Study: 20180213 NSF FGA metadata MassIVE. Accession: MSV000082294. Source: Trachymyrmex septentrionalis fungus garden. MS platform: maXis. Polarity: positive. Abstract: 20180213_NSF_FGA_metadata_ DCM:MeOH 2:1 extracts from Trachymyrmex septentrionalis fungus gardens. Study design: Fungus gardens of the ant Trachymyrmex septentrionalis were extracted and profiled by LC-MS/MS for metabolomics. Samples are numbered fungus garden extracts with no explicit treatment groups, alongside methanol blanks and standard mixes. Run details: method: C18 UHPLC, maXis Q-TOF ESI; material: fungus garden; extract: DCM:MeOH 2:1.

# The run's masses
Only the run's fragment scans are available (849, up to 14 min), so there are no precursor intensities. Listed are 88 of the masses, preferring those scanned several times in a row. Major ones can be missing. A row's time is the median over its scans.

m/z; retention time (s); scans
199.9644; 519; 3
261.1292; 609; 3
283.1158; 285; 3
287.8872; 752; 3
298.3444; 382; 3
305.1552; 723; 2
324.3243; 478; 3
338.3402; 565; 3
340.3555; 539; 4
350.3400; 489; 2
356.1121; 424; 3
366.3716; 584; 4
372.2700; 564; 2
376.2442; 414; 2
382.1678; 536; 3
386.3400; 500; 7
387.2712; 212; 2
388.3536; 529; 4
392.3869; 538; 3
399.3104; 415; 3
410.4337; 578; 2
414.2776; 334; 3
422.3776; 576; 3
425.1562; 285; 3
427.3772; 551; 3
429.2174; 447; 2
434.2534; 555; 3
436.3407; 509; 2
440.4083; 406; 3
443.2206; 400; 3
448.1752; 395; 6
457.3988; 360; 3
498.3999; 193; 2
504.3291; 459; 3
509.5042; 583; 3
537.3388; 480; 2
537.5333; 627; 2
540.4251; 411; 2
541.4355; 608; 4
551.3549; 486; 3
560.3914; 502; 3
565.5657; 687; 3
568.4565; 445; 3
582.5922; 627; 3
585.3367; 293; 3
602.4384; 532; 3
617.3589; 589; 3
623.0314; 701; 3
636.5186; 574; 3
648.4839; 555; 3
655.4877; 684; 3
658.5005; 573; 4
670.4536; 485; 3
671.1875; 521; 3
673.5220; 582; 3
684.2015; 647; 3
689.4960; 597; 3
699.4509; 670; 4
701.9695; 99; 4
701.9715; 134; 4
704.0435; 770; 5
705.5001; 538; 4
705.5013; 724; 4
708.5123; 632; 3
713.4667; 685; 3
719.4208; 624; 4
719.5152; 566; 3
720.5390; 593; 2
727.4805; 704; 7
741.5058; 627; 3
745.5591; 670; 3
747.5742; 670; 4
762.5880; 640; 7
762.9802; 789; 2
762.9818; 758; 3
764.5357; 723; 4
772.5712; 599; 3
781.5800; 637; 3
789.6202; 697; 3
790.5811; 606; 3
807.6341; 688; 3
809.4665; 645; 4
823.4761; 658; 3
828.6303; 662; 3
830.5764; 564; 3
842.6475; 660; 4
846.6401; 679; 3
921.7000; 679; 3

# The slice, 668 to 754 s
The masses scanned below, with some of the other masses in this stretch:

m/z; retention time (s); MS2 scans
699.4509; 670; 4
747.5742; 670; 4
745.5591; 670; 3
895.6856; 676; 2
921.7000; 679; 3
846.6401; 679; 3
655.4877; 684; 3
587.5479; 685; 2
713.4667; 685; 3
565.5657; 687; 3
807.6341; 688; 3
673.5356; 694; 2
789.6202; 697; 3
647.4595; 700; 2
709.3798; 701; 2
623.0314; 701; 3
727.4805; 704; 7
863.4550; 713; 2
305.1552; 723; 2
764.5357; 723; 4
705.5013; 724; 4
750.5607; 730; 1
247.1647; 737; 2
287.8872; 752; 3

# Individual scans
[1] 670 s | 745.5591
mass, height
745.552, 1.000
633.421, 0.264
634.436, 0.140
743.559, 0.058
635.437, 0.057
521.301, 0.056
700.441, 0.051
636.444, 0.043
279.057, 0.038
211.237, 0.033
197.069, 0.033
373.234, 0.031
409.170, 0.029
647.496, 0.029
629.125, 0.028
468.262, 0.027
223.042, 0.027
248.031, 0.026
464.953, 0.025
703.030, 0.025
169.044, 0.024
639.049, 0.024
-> Best ion formula, uncertain: C45H77O8+. This scan alone may not settle the call.

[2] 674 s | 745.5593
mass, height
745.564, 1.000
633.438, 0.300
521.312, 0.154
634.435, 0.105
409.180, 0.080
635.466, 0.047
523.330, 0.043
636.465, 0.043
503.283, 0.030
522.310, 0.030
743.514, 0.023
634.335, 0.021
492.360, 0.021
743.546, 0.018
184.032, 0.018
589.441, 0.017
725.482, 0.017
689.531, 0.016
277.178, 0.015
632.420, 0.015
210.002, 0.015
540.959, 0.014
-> Best ion formula, uncertain: C45H77O8+. This scan alone may not settle the call.
Assigned peaks: m/z 277.178 C17H25O3+ | m/z 521.312 C29H45O8+ | m/z 589.441 C36H61O6+ | m/z 633.438 C37H61O8+ | m/z 689.531 C42H73O7+ (C3H4O lost) | m/z 745.564 precursor

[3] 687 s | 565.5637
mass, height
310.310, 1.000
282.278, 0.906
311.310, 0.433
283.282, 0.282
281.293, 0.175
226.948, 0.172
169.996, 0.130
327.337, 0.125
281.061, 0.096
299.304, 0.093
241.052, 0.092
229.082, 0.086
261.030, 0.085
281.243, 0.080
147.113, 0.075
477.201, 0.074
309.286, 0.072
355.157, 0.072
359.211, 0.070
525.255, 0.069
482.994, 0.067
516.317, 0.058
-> Likely N-[2-(hexadecanoylamino)ethyl]octadecanamide, CCCCCCCCCCCCCCCCCC(=O)NCCNC(=O)CCCCCCCCCCCCCCC or a close isomer (C36H72N2O2, [M+H]+). This scan alone may not settle the call.
Assigned peaks: m/z 147.113 C6H15N2O2+ | m/z 281.293 C18H37N2+ | m/z 282.278 C18H36NO+ | m/z 299.304 C18H39N2O+ | m/z 310.310 C20H40NO+ | m/z 327.337 C20H43N2O+

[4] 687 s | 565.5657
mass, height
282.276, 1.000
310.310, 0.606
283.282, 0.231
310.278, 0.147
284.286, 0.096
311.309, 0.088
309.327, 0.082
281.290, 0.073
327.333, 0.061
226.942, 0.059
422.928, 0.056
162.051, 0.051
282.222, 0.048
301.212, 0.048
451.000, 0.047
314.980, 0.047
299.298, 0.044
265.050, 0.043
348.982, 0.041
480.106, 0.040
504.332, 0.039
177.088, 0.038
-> Best ion formula, uncertain: C36H73N2O2+.
Candidates for C36H72N2O2 [M+H]+, with the chance of each: N-[2-(hexadecanoylamino)ethyl]octadecanamide, CCCCCCCCCCCCCCCCCC(=O)NCCNC(=O)CCCCCCCCCCCCCCC: 15% | N-[4-(hexadecanoylamino)butyl]hexadecanamide, CCCCCCCCCCCCCCCC(=O)NCCCCNC(=O)CCCCCCCCCCCCCCC: 6% | not listed: 79%
Assigned peaks: m/z 282.276 C18H36NO+ | m/z 309.327 C20H41N2+ | m/z 310.310 C20H40NO+

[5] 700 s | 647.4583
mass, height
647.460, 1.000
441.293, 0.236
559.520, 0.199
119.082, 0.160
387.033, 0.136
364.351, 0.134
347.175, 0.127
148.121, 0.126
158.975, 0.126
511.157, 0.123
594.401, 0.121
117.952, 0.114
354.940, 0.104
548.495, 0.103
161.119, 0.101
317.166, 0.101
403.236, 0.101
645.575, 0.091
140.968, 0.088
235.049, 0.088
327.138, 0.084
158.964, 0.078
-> Best ion formula, uncertain: C42H64O3P+. This spectrum alone may not be enough to confirm it.

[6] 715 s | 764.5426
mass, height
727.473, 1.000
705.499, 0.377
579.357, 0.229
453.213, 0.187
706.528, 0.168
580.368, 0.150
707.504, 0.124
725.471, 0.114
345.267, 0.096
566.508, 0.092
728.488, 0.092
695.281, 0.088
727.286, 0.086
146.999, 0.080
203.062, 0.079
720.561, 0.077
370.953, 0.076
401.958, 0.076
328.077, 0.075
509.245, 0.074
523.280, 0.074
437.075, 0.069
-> Best ion formula, uncertain: C40H79NO10P+. This ion alone may not settle the call.

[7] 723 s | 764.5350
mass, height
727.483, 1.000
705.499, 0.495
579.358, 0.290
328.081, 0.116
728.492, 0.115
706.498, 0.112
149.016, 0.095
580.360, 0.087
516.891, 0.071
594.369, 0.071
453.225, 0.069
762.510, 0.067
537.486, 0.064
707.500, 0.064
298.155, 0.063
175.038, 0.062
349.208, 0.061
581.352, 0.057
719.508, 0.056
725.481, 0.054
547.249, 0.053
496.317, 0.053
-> Best ion formula, uncertain: C40H79NO10P+. This ion alone may not settle the call.

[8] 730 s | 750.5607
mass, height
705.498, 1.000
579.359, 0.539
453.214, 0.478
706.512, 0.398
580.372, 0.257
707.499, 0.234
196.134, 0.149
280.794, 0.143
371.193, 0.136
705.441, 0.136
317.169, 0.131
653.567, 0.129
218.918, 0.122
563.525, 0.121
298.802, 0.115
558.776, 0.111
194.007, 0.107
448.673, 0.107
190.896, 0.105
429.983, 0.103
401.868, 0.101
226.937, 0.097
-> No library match. Ranked ion formulas (unconfirmed): C40H81NO9P+, score 0.29. Neutral losses: C2H7N to 705.498.

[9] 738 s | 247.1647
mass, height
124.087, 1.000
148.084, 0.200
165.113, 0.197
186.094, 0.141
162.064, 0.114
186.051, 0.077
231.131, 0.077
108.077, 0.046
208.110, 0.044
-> The ion is C12H19N6+. This scan alone may not settle the call.
Assigned peaks: m/z 124.087 C6H10N3+ | m/z 165.113 C8H13N4+ (C4H6N2 lost)

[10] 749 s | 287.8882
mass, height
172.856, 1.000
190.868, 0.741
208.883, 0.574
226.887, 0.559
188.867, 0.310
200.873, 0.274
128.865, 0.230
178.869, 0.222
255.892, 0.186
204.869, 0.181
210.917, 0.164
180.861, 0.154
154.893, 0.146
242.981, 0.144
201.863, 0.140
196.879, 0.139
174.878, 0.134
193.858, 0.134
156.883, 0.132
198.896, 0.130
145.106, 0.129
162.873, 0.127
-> Best ion formula, uncertain: C5H4BrN3NaOS2+. This scan alone may not settle the call. Some main peaks are unassigned, so the spectrum may be mixed.

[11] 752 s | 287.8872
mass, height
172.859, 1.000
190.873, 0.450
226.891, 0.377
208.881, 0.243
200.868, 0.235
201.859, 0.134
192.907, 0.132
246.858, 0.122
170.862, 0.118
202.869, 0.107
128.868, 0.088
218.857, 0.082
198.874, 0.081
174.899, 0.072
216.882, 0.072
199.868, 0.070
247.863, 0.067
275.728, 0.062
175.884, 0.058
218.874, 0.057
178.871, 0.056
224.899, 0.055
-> Best ion formula, uncertain: C4H5Cl2KNO5S+. This scan alone may not settle the call. Some main peaks are unassigned, so the spectrum may be mixed.

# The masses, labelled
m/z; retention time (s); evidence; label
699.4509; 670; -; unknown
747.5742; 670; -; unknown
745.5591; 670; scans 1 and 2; tentatively C45H77O8+
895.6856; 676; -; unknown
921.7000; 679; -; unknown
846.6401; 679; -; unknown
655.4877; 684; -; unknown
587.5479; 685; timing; probably [M+Na]+ of the molecule that gives 565.5657 (likely N-[2-(hexadecanoylamino)ethyl]octadecanamide or an isomer), usually a lab contaminant
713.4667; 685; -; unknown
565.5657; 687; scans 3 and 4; likely N-[2-(hexadecanoylamino)ethyl]octadecanamide or an isomer, C36H72N2O2 [M+H]+, usually a lab contaminant
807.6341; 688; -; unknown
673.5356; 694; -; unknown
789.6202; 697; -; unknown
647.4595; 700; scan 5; tentatively C42H64O3P+
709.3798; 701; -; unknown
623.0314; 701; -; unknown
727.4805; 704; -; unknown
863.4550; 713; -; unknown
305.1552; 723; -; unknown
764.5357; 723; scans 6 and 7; tentatively C40H79NO10P+
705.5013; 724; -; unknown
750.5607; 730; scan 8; unknown
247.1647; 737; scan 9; probably C12H19N6+
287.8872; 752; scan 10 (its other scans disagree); tentatively C5H4BrN3NaOS2+ (the spectrum may be mixed)

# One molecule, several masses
- At 687 s, 2 masses probably come from one molecule, likely N-[2-(hexadecanoylamino)ethyl]octadecanamide or an isomer (C36H72N2O2), usually a lab contaminant: 565.5657 [M+H]+ and 587.5479 [M+Na]+.